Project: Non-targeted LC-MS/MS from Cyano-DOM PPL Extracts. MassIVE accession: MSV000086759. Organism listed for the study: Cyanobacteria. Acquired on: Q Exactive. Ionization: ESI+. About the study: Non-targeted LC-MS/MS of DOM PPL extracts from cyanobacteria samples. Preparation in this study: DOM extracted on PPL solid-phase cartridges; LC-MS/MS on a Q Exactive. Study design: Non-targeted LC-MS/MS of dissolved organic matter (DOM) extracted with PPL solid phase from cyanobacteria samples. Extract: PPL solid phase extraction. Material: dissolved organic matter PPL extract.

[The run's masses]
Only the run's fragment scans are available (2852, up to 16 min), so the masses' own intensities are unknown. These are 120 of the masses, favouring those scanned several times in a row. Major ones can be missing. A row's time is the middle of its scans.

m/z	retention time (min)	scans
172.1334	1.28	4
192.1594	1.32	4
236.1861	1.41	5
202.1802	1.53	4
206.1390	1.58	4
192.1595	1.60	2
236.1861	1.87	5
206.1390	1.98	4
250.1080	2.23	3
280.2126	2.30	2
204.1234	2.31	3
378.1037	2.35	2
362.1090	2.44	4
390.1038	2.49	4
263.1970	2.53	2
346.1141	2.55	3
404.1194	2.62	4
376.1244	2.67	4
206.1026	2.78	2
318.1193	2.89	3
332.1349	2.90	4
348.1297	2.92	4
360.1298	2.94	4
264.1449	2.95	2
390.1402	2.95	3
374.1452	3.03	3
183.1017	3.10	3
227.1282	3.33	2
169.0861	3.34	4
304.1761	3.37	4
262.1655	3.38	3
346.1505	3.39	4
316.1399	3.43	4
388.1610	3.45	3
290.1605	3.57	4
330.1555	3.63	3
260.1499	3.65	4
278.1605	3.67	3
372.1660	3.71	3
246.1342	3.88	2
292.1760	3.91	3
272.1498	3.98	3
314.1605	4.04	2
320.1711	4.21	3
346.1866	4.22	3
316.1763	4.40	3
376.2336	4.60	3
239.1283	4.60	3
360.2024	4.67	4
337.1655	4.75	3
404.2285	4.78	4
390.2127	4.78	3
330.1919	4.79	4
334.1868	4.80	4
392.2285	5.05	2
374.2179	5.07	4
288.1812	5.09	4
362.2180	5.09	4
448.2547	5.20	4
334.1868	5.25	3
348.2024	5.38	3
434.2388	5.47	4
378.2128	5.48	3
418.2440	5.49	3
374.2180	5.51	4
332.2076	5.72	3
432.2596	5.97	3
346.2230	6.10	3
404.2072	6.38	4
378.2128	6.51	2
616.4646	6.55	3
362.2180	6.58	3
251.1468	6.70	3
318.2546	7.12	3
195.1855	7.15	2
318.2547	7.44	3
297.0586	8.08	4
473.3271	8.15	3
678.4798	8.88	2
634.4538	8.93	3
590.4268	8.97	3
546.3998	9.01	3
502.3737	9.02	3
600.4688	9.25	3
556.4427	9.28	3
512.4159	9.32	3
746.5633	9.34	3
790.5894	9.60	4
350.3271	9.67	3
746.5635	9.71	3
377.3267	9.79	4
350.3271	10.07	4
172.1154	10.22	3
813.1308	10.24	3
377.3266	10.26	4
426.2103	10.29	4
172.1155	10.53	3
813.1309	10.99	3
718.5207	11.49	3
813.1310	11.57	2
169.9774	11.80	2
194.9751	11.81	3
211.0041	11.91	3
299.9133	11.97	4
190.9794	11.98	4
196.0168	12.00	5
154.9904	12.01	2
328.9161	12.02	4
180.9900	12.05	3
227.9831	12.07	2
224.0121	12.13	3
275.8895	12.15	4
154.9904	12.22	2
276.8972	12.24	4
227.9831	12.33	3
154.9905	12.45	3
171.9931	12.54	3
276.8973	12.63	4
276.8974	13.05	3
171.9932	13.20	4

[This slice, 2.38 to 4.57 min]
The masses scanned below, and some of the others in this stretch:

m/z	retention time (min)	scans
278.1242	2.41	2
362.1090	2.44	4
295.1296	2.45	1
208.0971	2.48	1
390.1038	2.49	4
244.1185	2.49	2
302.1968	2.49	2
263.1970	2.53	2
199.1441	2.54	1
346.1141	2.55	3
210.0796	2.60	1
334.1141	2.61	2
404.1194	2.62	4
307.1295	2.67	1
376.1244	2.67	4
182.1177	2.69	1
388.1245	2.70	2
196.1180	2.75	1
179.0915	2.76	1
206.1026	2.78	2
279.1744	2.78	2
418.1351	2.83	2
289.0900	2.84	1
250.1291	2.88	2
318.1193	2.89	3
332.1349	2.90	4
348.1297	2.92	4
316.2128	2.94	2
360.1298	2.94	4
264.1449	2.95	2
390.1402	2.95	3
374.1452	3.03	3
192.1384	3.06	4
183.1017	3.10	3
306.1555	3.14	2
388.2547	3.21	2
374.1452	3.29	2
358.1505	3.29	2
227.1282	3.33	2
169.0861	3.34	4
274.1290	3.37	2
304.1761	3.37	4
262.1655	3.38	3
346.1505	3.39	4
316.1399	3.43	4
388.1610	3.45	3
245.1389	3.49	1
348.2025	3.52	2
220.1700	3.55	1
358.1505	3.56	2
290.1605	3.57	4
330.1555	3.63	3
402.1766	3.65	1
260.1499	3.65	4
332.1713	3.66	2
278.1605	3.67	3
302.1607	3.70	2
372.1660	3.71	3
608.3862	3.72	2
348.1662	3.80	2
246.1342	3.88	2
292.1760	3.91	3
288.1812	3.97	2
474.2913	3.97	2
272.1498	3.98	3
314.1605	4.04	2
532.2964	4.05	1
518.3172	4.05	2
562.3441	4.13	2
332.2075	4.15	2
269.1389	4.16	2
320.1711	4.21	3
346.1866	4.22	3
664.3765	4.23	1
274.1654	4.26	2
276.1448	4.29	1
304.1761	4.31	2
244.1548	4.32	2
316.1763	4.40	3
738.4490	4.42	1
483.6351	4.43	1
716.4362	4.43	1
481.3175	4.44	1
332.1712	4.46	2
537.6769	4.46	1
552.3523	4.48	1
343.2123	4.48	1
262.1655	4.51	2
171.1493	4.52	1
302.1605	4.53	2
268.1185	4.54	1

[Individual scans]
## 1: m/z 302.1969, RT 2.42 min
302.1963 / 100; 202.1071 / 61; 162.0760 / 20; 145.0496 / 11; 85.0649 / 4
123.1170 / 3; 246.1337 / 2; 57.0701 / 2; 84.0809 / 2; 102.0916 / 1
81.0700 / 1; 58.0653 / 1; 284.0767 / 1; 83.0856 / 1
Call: Likely CC1(C)CC(O)CC(C)(C)N1CCOC(=O)CCC(=O)O (C15H27NO5, [M+H]+).
Peak assignments:
  m/z 85.0649 C5H9O+
  m/z 123.1170 C9H15+
  m/z 145.0496 C6H9O4+ (*CCOC(=O)CCC(=O)O)
  m/z 162.0760 C6H12NO4+
  m/z 202.1071 C9H16NO4+
  m/z 302.1963 C15H28NO5+ precursor
Structure candidates for C15H27NO5 [M+H]+, most likely first:
  0.73 CC1(C)CC(O)CC(C)(C)N1CCOC(=O)CCC(=O)O
  0.27 none of these

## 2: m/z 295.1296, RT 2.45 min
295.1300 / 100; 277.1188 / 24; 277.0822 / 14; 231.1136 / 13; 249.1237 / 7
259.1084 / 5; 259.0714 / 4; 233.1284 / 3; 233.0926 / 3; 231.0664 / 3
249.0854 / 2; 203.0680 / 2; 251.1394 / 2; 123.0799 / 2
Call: Ion formula C14H19N2O5+; adduct and structure open.
Peak assignments:
  m/z 123.0799 C8H11O+
  m/z 231.0664 C13H11O4+
  m/z 231.1136 C13H15N2O2+ (CH2O2 + H2O lost)
  m/z 233.0926 C12H13N2O3+ (C2H6O2 lost)
  m/z 233.1284 C13H17N2O2+ (CH2O3 lost)
  m/z 249.1237 C13H17N2O3+ (CH2O2 lost)
  m/z 251.1394 C13H19N2O3+ (CO2 lost)
  m/z 259.1084 C14H15N2O3+ (2 H2O lost)
  m/z 277.1188 C14H17N2O4+ (H2O lost)
  m/z 295.1300 C14H19N2O5+ precursor

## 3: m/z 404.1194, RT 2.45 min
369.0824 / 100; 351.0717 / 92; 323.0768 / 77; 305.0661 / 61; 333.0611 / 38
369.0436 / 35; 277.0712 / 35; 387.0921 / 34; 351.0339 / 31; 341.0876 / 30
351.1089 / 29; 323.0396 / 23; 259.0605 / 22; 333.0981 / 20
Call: Likely metal adduct ion.

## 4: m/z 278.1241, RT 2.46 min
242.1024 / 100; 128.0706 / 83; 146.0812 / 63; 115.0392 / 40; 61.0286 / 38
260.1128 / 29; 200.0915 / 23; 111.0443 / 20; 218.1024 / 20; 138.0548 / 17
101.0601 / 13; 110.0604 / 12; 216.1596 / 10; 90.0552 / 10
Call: Likely formula C11H19NO7 ([M+H]+, ion C11H20NO7+).
Peak assignments:
  m/z 61.0286 C2H5O2+
  m/z 90.0552 C3H8NO2+
  m/z 101.0601 C5H9O2+
  m/z 110.0604 C6H8NO+
  m/z 111.0443 C6H7O2+
  m/z 115.0392 C5H7O3+
  m/z 128.0706 C6H10NO2+
  m/z 138.0548 C7H8NO2+
  m/z 146.0812 C6H12NO3+
  m/z 200.0915 C9H14NO4+ (C2H6O3 lost)
  m/z 218.1024 C9H16NO5+ (C2H4O2 lost)
  m/z 242.1024 C11H16NO5+ (2 H2O lost)
  m/z 260.1128 C11H18NO6+ (H2O lost)

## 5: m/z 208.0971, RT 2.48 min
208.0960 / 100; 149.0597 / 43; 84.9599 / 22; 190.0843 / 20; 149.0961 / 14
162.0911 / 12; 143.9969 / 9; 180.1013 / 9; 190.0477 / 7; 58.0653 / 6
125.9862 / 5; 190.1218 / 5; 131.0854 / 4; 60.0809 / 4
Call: Likely formula C11H13NO3 ([M+H]+, ion C11H14NO3+).
Peak assignments:
  m/z 58.0653 C3H8N+
  m/z 60.0809 C3H10N+
  m/z 131.0854 C10H11+ (CH3NO3 lost)
  m/z 149.0597 C9H9O2+ (C2H5NO lost)
  m/z 149.0961 C10H13O+ (CHNO2 lost)
  m/z 162.0911 C10H12NO+ (CH2O2 lost)
  m/z 180.1013 C10H14NO2+ (CO lost)
  m/z 208.0960 C11H14NO3+ precursor

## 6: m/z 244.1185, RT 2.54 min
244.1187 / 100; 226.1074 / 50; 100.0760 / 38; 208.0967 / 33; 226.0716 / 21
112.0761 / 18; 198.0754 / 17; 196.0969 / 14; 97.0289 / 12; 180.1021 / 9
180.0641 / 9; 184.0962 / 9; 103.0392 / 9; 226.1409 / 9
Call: Ion formula C11H18NO5+; adduct and structure open.
Peak assignments:
  m/z 97.0289 C5H5O2+
  m/z 100.0760 C5H10NO+
  m/z 103.0392 C4H7O3+
  m/z 112.0761 C6H10NO+
  m/z 180.1021 C10H14NO2+ (CH2O2 + H2O lost)
  m/z 184.0962 C9H14NO3+ (C2H4O2 lost)
  m/z 196.0969 C10H14NO3+ (CH4O2 lost)
  m/z 198.0754 C9H12NO4+ (C2H6O lost)
  m/z 208.0967 C11H14NO3+ (2 H2O lost)
  m/z 226.1074 C11H16NO4+ (H2O lost)
  m/z 244.1187 C11H18NO5+ precursor

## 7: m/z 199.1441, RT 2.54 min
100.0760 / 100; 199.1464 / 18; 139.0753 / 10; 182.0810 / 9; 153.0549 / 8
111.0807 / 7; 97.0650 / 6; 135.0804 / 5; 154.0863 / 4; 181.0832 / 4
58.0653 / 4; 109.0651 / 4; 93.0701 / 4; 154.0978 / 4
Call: Ion formula C10H19N2O2+; adduct and structure open.
Peak assignments:
  m/z 58.0653 C3H8N+
  m/z 97.0650 C6H9O+
  m/z 100.0760 C5H10NO+ (C5H9NO lost)
  m/z 111.0807 C7H11O+ (C3H8N2O lost)
  m/z 135.0804 C9H11O+
  m/z 139.0753 C8H11O2+ (C2H8N2 lost)
  m/z 154.0863 C8H12NO2+ (C2H7N lost)
  m/z 199.1464 C10H19N2O2+ precursor

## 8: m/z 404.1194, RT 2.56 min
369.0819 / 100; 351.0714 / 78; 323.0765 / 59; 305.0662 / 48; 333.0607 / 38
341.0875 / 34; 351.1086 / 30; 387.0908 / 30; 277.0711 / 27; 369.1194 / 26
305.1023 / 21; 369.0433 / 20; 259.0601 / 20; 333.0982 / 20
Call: Likely formula C16H18O11 ([M+NH4]+, ion C16H22NO11+).
Peak assignments:
  m/z 259.0601 C14H11O5+
  m/z 277.0711 C14H13O6+
  m/z 305.0662 C15H13O7+
  m/z 323.0765 C15H15O8+
  m/z 333.0607 C16H13O8+
  m/z 341.0875 C15H17O9+ (CH5NO2 lost)
  m/z 351.0714 C16H15O9+ (2 H2O + NH3 lost)
  m/z 369.0819 C16H17O10+ (H2O + NH3 lost)
  m/z 387.0908 C16H19O11+ (NH3 lost)

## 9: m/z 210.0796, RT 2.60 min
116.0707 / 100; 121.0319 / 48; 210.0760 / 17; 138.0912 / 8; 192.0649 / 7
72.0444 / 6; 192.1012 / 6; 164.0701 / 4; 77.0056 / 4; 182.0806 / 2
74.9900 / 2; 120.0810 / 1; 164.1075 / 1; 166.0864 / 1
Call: Likely formula C7H15NO4S ([M+H]+, ion C7H16NO4S+).
Peak assignments:
  m/z 72.0444 C3H6NO+
  m/z 116.0707 C5H10NO2+ (C2H6O2S lost)
  m/z 121.0319 C4H9O2S+ (C3H7NO2 lost)

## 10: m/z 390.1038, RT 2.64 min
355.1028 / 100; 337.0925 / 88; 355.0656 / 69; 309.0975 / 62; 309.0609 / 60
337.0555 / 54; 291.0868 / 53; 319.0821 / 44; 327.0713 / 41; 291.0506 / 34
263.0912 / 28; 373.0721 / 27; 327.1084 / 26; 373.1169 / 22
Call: Likely formula C15H16O11 ([M+NH4]+, ion C15H20NO11+).
Peak assignments:
  m/z 263.0912 C14H15O5+
  m/z 291.0506 C14H11O7+
  m/z 309.0609 C14H13O8+
  m/z 327.0713 C14H15O9+ (CH5NO2 lost)
  m/z 337.0555 C15H13O9+ (2 H2O + NH3 lost)
  m/z 355.0656 C15H15O10+ (H2O + NH3 lost)

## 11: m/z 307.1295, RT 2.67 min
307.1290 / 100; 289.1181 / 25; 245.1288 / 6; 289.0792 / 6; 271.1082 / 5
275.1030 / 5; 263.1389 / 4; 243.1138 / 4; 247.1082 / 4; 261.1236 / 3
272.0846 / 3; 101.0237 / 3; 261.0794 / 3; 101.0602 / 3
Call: Ion formula C15H19N2O5+; adduct and structure open.
Peak assignments:
  m/z 101.0237 C4H5O3+
  m/z 101.0602 C5H9O2+
  m/z 243.1138 C14H15N2O2+ (CH2O2 + H2O lost)
  m/z 245.1288 C14H17N2O2+ (CH2O3 lost)
  m/z 247.1082 C13H15N2O3+ (C2H4O2 lost)
  m/z 261.1236 C14H17N2O3+ (CH2O2 lost)
  m/z 263.1389 C14H19N2O3+ (CO2 lost)
  m/z 271.1082 C15H15N2O3+ (2 H2O lost)
  m/z 275.1030 C14H15N2O4+ (CH4O lost)
  m/z 289.1181 C15H17N2O4+ (H2O lost)
  m/z 307.1290 C15H19N2O5+ precursor

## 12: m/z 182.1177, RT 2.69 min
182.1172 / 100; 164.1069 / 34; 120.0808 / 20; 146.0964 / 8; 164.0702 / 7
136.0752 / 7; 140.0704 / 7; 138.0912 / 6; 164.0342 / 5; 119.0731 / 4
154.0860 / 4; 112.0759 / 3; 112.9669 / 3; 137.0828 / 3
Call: Formula C10H15NO2, ion [M+H]+. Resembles N-Phenyldiethanolamine (OCCN(CCO)c1ccccc1) but not peak for peak; possibly an isomer.
Peak assignments:
  m/z 119.0731 C8H9N+•
  m/z 120.0808 C8H10N+ (C2H6O2 lost)
  m/z 138.0912 C8H12NO+ (C2H4O lost)
  m/z 146.0964 C10H12N+ (2 H2O lost)
  m/z 164.1069 C10H14NO+ (H2O lost)
  m/z 182.1172 C10H16NO2+ precursor

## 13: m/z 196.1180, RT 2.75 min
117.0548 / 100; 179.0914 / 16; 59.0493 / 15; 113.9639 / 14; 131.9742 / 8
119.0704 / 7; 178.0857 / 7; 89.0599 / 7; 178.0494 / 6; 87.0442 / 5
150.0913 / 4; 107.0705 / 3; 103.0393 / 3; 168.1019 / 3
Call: Likely formula C7H14O5 ([M+NH4]+, ion C7H18NO5+).
Peak assignments:
  m/z 59.0493 C3H7O+
  m/z 87.0442 C4H7O2+
  m/z 89.0599 C4H9O2+
  m/z 117.0548 C5H9O3+
  m/z 119.0704 C5H11O3+ (C2H7NO2 lost)
  m/z 179.0914 C7H15O5+ (NH3 lost)
Structure candidates for C7H14O5 [M+NH4]+, most likely first:
  0.11 2-(2-hydroxyethoxy)ethyl 2-methoxyacetate, COCC(=O)OCCOCCO
  0.05 methyl 2-[2-(2-hydroxyethoxy)ethoxy]acetate, COC(=O)COCCOCCO
  0.84 none of these

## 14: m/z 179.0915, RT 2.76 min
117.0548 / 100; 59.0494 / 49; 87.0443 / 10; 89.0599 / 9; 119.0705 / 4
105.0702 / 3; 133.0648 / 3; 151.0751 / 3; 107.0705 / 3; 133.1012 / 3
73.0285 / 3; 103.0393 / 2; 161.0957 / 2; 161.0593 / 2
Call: Elutes with scan 13, and the two masses fit one molecule, C7H14O5, as [M+NH4]+ there and [M+H]+ here. That would make the ion C7H15O5+.
Peak assignments:
  m/z 59.0494 C3H7O+
  m/z 87.0443 C4H7O2+ (C3H8O3 lost)
  m/z 89.0599 C4H9O2+ (C3H6O3 lost)
  m/z 117.0548 C5H9O3+ (C2H6O2 lost)
  m/z 119.0705 C5H11O3+ (C2H4O2 lost)
Structure candidates for C7H14O5 [M+H]+, most likely first:
  0.07 2-(2-hydroxyethoxy)ethyl 2-methoxyacetate, COCC(=O)OCCOCCO
  0.06 methyl 2-[2-(2-hydroxyethoxy)ethoxy]acetate, COC(=O)COCCOCCO
  0.87 none of these

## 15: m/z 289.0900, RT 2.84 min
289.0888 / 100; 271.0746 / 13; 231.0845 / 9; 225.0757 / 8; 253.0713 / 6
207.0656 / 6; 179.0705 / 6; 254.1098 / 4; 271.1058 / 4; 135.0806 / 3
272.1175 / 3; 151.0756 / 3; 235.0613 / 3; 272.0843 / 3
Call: Small ions: 135.0806 C9H11O+. No confident formula. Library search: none.

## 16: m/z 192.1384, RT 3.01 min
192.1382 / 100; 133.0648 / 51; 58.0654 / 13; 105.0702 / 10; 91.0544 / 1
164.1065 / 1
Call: Ion formula C12H18NO+; adduct and structure open.
Peak assignments:
  m/z 58.0654 C3H8N+
  m/z 105.0702 C8H9+ (C4H9NO lost)
  m/z 133.0648 C9H9O+ (C3H9N lost)
  m/z 192.1382 C12H18NO+ precursor

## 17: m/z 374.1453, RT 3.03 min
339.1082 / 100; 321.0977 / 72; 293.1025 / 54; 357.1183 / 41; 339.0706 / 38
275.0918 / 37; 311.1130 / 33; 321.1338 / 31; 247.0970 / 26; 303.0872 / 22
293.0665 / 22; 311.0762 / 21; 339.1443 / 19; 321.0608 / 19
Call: Likely formula C16H20O9 ([M+NH4]+, ion C16H24NO9+).
Peak assignments:
  m/z 247.0970 C14H15O4+
  m/z 275.0918 C15H15O5+
  m/z 293.0665 C14H13O7+
  m/z 293.1025 C15H17O6+
  m/z 303.0872 C16H15O6+
  m/z 311.0762 C14H15O8+
  m/z 311.1130 C15H19O7+ (CH5NO2 lost)
  m/z 321.0977 C16H17O7+ (2 H2O + NH3 lost)
  m/z 339.1082 C16H19O8+ (H2O + NH3 lost)
  m/z 357.1183 C16H21O9+ (NH3 lost)

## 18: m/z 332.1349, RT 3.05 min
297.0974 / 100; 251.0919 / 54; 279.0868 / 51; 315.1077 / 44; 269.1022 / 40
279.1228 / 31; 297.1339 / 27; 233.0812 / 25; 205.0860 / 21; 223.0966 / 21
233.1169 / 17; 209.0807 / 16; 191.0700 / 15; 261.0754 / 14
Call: Ion formula C14H22NO8+; adduct and structure open.
Peak assignments:
  m/z 191.0700 C11H11O3+
  m/z 205.0860 C12H13O3+
  m/z 209.0807 C11H13O4+
  m/z 223.0966 C12H15O4+
  m/z 233.0812 C13H13O4+
  m/z 251.0919 C13H15O5+
  m/z 261.0754 C14H13O5+
  m/z 269.1022 C13H17O6+ (CH5NO2 lost)
  m/z 279.0868 C14H15O6+ (2 H2O + NH3 lost)
  m/z 297.0974 C14H17O7+ (H2O + NH3 lost)
  m/z 315.1077 C14H19O8+ (NH3 lost)

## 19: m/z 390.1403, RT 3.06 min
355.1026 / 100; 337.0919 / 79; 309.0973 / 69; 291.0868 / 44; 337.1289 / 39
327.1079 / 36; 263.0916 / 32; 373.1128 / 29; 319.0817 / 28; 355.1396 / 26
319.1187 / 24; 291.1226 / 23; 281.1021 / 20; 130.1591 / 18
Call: Likely formula C16H20O10 ([M+NH4]+, ion C16H24NO10+).
Peak assignments:
  m/z 263.0916 C14H15O5+
  m/z 281.1021 C14H17O6+
  m/z 291.0868 C15H15O6+
  m/z 309.0973 C15H17O7+
  m/z 319.0817 C16H15O7+
  m/z 327.1079 C15H19O8+ (CH5NO2 lost)
  m/z 337.0919 C16H17O8+ (2 H2O + NH3 lost)
  m/z 355.1026 C16H19O9+ (H2O + NH3 lost)
  m/z 373.1128 C16H21O10+ (NH3 lost)

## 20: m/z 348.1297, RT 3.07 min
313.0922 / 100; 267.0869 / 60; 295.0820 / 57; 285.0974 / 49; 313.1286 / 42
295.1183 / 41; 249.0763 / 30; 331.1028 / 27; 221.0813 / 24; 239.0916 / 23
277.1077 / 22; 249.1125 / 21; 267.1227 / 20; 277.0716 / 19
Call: Likely formula C14H18O9 ([M+NH4]+, ion C14H22NO9+).
Peak assignments:
  m/z 221.0813 C12H13O4+
  m/z 239.0916 C12H15O5+
  m/z 249.0763 C13H13O5+
  m/z 267.0869 C13H15O6+
  m/z 277.0716 C14H13O6+
  m/z 285.0974 C13H17O7+ (CH5NO2 lost)
  m/z 295.0820 C14H15O7+ (2 H2O + NH3 lost)
  m/z 313.0922 C14H17O8+ (H2O + NH3 lost)
  m/z 331.1028 C14H19O9+ (NH3 lost)

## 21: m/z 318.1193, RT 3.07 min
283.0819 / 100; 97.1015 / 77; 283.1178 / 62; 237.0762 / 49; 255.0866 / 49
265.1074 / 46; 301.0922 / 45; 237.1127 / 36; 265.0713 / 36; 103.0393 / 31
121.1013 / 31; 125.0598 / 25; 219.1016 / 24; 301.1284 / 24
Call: Likely formula C13H16O8 ([M+NH4]+, ion C13H20NO8+).
Peak assignments:
  m/z 97.1015 C7H13+
  m/z 103.0393 C4H7O3+
  m/z 121.1013 C9H13+
  m/z 125.0598 C7H9O2+
  m/z 237.0762 C12H13O5+
  m/z 255.0866 C12H15O6+ (CH5NO2 lost)
  m/z 265.0713 C13H13O6+ (2 H2O + NH3 lost)
  m/z 283.0819 C13H15O7+ (H2O + NH3 lost)
  m/z 301.0922 C13H17O8+ (NH3 lost)

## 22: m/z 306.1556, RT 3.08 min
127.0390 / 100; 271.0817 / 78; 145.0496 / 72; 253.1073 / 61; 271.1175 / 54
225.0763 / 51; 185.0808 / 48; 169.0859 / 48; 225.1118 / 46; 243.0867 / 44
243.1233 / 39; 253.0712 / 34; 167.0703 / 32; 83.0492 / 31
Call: Likely formula C13H20O7 ([M+NH4]+, ion C13H24NO7+).
Peak assignments:
  m/z 83.0492 C5H7O+
  m/z 127.0390 C6H7O3+
  m/z 145.0496 C6H9O4+
  m/z 167.0703 C9H11O3+
  m/z 169.0859 C9H13O3+
  m/z 185.0808 C9H13O4+
  m/z 225.0763 C11H13O5+
  m/z 225.1118 C12H17O4+
  m/z 243.0867 C11H15O6+
  m/z 243.1233 C12H19O5+ (CH5NO2 lost)
  m/z 253.1073 C13H17O5+ (2 H2O + NH3 lost)
  m/z 271.1175 C13H19O6+ (H2O + NH3 lost)

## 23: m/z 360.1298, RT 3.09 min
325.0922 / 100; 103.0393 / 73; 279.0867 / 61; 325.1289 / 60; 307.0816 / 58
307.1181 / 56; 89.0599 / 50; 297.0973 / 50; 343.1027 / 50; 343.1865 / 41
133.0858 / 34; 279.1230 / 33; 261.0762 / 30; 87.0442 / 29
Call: Likely formula C15H18O9 ([M+NH4]+, ion C15H22NO9+).
Peak assignments:
  m/z 87.0442 C4H7O2+
  m/z 89.0599 C4H9O2+
  m/z 103.0393 C4H7O3+
  m/z 133.0858 C6H13O3+
  m/z 261.0762 C14H13O5+
  m/z 279.0867 C14H15O6+
  m/z 297.0973 C14H17O7+ (CH5NO2 lost)
  m/z 307.0816 C15H15O7+ (2 H2O + NH3 lost)
  m/z 325.0922 C15H17O8+ (H2O + NH3 lost)
  m/z 343.1027 C15H19O9+ (NH3 lost)

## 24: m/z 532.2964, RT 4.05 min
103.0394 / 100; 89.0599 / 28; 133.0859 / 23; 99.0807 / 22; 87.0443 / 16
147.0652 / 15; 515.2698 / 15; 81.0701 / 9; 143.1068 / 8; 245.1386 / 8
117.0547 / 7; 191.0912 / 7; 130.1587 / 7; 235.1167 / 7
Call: Likely formula C22H42O13 ([M+NH4]+, ion C22H46NO13+).
Peak assignments:
  m/z 81.0701 C6H9+
  m/z 87.0443 C4H7O2+
  m/z 89.0599 C4H9O2+
  m/z 99.0807 C6H11O+
  m/z 103.0394 C4H7O3+
  m/z 117.0547 C5H9O3+
  m/z 133.0859 C6H13O3+
  m/z 143.1068 C8H15O2+
  m/z 147.0652 C6H11O4+
  m/z 191.0912 C8H15O5+
  m/z 245.1386 C12H21O5+
  m/z 515.2698 C22H43O13+ (NH3 lost)
Structure candidates for C22H42O13 [M+NH4]+, most likely first:
  0.10 O=C(O)CCOCCOCCOCCOCCOCCOCCOCCOCCOCCC(=O)O
  0.90 none of these

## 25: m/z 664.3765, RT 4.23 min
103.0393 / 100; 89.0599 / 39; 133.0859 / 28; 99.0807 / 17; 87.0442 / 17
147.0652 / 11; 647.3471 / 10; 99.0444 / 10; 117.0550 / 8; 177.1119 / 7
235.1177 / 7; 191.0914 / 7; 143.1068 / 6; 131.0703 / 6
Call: Likely formula C28H54O16 ([M+NH4]+, ion C28H58NO16+).
Peak assignments:
  m/z 87.0442 C4H7O2+
  m/z 89.0599 C4H9O2+
  m/z 99.0444 C5H7O2+
  m/z 99.0807 C6H11O+
  m/z 103.0393 C4H7O3+
  m/z 117.0550 C5H9O3+
  m/z 131.0703 C6H11O3+
  m/z 133.0859 C6H13O3+
  m/z 143.1068 C8H15O2+
  m/z 147.0652 C6H11O4+
  m/z 177.1119 C8H17O4+
  m/z 191.0914 C8H15O5+
  m/z 235.1177 C10H19O6+
  m/z 647.3471 C28H55O16+ (NH3 lost)
Structure candidates for C28H54O16 [M+NH4]+, most likely first:
  0.23 COC(=O)CCOCCOCCOCCOCCOCCOCCOCCOCCOCCOCCOCCOCC(=O)O
  0.11 CC(=O)OCCOCCOCCOCCOCCOCCOCCOCCOCCOCCOCCOCCOCC(=O)O
  0.09 COC(=O)COCCOCCOCCOCCOCCOCCOCCOCCOCCOCCOCCOCC(=O)OC
  0.03 COC(=O)CCOCCOCCOCCOCCOCCOCCOCCOCCOCCOCCOCCOC(=O)OC (in silico)
  0.54 none of these

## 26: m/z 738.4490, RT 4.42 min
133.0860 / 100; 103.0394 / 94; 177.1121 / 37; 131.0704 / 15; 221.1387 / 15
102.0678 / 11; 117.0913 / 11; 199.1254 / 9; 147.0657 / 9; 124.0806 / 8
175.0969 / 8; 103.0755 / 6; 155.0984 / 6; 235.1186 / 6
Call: Likely formula C32H64O17 ([M+NH4]+, ion C32H68NO17+).
Peak assignments:
  m/z 103.0394 C4H7O3+
  m/z 103.0755 C5H11O2+
  m/z 117.0913 C6H13O2+
  m/z 131.0704 C6H11O3+
  m/z 133.0860 C6H13O3+
  m/z 147.0657 C6H11O4+
  m/z 175.0969 C8H15O4+
  m/z 177.1121 C8H17O4+
  m/z 221.1387 C10H21O5+
  m/z 235.1186 C10H19O6+
Structure candidates, most likely first:
  0.07 CCOC(=O)COCCOCCOCCOCCOCCOCCOCCOCCOCCOCCOCCOCCOCCOCCO as [M+NH4]+ (in silico)
  0.04 CC(=O)OCCOCCOCCOCCOCCOCCOCCOCCOCCOCCOCCOCCOCCOCCOCCO as [M+NH4]+
  0.04 NOCCOCCOCCOCCOCCOCCOCCOCCOCCOCCOCCOCCOCCOCCOCCOCCO as [M+H]+
  0.85 none of these

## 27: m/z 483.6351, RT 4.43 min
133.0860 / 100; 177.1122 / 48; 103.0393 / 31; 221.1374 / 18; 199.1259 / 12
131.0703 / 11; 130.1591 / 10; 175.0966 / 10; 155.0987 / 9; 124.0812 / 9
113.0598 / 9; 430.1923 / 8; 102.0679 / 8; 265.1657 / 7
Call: Small ions: 133.0860 C6H13O3+, 131.0703 C6H11O3+, 130.1591 C8H20N+, 113.0598 C6H9O2+, 103.0393 C4H7O3+. Possible markers: 133.0860 (polyethylene glycol unit). No confident formula. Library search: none.

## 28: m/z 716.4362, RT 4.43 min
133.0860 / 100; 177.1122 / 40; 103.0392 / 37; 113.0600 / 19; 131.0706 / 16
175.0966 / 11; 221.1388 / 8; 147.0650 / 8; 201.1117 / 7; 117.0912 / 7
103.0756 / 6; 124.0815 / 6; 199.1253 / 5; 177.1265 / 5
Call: Small ions: 133.0860 C6H13O3+, 131.0706 C6H11O3+, 117.0912 C6H13O2+, 113.0600 C6H9O2+, 103.0756 C5H11O2+, 103.0392 C4H7O3+. Possible markers: 133.0860 (polyethylene glycol unit). No confident formula. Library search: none.

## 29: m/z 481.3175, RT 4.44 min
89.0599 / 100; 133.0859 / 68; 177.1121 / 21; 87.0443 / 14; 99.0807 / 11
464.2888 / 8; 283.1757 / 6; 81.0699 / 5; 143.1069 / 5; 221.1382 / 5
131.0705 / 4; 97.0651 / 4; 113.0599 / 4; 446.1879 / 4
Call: Ranked ion formulas (unconfirmed): C27H45O7+, score 0.87. Assuming C27H45O7+: assigned product ions: 283.1757 C12H27O7+, 143.1069 C8H15O2+, 131.0705 C6H11O3+, 113.0599 C6H9O2+, 99.0807 C6H11O+, 97.0651 C6H9O+, 87.0443 C4H7O2+, 81.0699 C6H9+. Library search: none.

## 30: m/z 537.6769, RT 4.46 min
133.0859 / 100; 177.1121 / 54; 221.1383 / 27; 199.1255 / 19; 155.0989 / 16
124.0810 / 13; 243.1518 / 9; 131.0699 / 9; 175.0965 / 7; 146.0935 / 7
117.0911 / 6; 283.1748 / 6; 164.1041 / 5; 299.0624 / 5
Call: Small ions: 133.0859 C6H13O3+, 117.0911 C6H13O2+. Possible markers: 133.0859 (polyethylene glycol unit). No confident formula. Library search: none.

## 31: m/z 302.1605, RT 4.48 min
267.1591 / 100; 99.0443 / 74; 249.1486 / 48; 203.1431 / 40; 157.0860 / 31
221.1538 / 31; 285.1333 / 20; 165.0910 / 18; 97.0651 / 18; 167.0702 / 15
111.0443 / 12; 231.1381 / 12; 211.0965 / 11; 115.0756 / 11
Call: Best ion formula, uncertain: C14H24NO6+. This scan alone may not settle the call.

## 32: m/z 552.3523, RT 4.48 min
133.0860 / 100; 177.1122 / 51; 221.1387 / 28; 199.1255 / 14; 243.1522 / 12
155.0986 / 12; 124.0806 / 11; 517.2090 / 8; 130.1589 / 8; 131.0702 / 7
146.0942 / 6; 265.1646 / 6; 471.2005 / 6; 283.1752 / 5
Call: Small ions: 133.0860 C6H13O3+, 131.0702 C6H11O3+, 130.1589 C8H20N+. Possible markers: 133.0860 (polyethylene glycol unit). No confident formula. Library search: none.

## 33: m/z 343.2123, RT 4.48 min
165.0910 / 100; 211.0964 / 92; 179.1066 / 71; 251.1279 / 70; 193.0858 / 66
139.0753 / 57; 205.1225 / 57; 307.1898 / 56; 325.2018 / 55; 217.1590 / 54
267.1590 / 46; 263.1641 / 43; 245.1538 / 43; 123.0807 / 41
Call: Likely formula C18H30O6 ([M+H]+, ion C18H31O6+).
Peak assignments:
  m/z 123.0807 C8H11O+
  m/z 139.0753 C8H11O2+
  m/z 165.0910 C10H13O2+
  m/z 179.1066 C11H15O2+
  m/z 211.0964 C11H15O4+
  m/z 217.1590 C15H21O+
  m/z 245.1538 C16H21O2+
  m/z 263.1641 C16H23O3+
  m/z 267.1590 C15H23O4+ (C3H8O2 lost)
  m/z 307.1898 C18H27O4+ (2 H2O lost)
  m/z 325.2018 C18H29O5+ (H2O lost)

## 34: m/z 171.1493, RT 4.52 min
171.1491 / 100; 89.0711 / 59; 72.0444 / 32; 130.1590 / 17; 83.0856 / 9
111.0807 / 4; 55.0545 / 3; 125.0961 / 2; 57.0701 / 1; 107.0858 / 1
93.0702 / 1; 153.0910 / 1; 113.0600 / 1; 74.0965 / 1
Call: Tentatively 3-Cyclohexyl-1,1-dimethylurea, CN(C)C(=O)NC1CCCCC1 (C9H18N2O, [M+H]+).
Peak assignments:
  m/z 55.0545 C4H7+
  m/z 72.0444 C3H6NO+ (C6H13N lost)
  m/z 83.0856 C6H11+ (C3H8N2O lost)
  m/z 89.0711 C3H9N2O+ (C6H10 lost)
  m/z 111.0807 C7H11O+ (C2H8N2 lost)
  m/z 171.1491 C9H19N2O+ precursor
Structure candidates for C9H18N2O [M+H]+, most likely first:
  0.53 3-Cyclohexyl-1,1-dimethylurea, CN(C)C(=O)NC1CCCCC1
  0.47 none of these

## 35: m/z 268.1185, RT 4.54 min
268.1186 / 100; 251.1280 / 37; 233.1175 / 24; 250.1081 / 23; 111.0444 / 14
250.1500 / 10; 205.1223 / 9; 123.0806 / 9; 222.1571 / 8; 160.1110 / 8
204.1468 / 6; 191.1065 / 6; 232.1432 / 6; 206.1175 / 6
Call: Best ion formula, uncertain: C13H18NO5+.

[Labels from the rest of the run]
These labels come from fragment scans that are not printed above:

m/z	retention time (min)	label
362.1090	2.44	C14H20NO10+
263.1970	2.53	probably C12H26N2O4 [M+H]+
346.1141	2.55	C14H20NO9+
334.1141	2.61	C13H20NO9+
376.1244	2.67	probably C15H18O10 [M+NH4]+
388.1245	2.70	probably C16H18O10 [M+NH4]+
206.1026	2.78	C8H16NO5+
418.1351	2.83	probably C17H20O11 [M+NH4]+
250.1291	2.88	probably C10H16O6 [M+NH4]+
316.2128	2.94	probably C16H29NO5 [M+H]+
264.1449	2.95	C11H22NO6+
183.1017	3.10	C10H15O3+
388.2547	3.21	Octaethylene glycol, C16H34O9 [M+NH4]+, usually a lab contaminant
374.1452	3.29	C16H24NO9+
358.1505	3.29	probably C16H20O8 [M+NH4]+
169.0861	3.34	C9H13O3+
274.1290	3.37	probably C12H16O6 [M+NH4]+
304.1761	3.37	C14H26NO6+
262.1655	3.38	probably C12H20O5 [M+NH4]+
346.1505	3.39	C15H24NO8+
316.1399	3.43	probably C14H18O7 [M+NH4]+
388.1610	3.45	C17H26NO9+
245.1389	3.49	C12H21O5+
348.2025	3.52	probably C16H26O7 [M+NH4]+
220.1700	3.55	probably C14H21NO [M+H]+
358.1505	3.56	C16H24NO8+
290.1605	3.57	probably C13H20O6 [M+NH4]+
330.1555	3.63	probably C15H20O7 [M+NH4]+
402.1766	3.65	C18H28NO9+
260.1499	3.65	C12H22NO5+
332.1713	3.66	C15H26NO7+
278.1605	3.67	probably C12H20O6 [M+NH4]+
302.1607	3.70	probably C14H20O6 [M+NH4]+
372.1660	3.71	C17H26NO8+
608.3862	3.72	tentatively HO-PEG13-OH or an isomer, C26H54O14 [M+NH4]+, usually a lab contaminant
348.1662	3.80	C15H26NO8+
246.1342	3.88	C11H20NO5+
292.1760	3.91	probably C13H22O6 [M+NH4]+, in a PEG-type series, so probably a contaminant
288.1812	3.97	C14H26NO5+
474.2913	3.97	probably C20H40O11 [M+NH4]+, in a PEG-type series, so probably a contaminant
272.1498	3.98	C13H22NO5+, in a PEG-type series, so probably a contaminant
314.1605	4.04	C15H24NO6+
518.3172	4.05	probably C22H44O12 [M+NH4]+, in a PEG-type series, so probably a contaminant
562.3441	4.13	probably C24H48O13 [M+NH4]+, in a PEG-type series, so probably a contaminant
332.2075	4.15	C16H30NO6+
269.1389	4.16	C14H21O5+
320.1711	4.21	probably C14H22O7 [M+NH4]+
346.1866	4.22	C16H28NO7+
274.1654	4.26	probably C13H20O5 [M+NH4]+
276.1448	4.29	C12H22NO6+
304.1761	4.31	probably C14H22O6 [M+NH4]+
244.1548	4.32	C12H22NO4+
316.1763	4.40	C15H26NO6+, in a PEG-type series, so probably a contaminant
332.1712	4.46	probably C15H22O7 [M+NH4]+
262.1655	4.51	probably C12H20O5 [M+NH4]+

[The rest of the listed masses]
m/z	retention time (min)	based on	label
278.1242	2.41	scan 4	probably C11H19NO7 [M+H]+
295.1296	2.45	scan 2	C14H19N2O5+
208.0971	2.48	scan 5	probably C11H13NO3 [M+H]+
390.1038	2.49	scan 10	probably C15H16O11 [M+NH4]+
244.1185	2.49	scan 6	C11H18NO5+
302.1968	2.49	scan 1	likely CC1(C)CC(O)CC(C)(C)N1CCOC(=O)CCC(=O)O, C15H27NO5 [M+H]+, usually a lab contaminant
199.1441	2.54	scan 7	C10H19N2O2+
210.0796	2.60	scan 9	probably C7H15NO4S [M+H]+
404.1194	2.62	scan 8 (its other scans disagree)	probably C16H18O11 [M+NH4]+
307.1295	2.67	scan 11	C15H19N2O5+
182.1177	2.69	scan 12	tentatively N-Phenyldiethanolamine or an isomer, C10H15NO2 [M+H]+, usually a lab contaminant
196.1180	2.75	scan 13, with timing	probably [M+NH4]+ of the molecule that gives 179.0915 (C7H14O5)
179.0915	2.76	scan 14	probably C7H14O5 [M+H]+
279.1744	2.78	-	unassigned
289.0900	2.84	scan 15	unassigned
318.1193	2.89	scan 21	probably C13H16O8 [M+NH4]+
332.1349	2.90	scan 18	C14H22NO8+
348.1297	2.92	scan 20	probably C14H18O9 [M+NH4]+
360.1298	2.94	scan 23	probably C15H18O9 [M+NH4]+
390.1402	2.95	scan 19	probably C16H20O10 [M+NH4]+
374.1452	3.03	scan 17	probably C16H20O9 [M+NH4]+
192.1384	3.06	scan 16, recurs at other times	C12H18NO+ (perhaps background, or a peak's tail)
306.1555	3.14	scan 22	probably C13H20O7 [M+NH4]+
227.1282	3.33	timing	probably [M+H-H2O]+ of the molecule that gives 262.1655 (C12H20O5)
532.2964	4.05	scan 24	probably C22H42O13 [M+NH4]+
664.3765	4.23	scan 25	probably C28H54O16 [M+NH4]+
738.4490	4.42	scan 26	probably C32H64O17 [M+NH4]+
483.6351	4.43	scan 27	unassigned
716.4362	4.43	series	probably an ethoxylated polymer, in a series 44.026 Da apart in neutral mass
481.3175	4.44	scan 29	unassigned
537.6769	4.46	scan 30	unassigned
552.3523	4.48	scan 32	unassigned
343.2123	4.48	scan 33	probably C18H30O6 [M+H]+
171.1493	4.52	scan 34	tentatively 3-Cyclohexyl-1,1-dimethylurea, C9H18N2O [M+H]+
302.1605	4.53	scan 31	tentatively C14H24NO6+
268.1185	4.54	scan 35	tentatively C13H18NO5+

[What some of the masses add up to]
- At 2.76 min, 2 masses probably come from one molecule, C7H14O5: 179.0915 [M+H]+ and 196.1180 [M+NH4]+.
- At 3.38 min, 2 masses probably come from one molecule, C12H20O5: 262.1655 [M+NH4]+ and 227.1282 [M+H-H2O]+.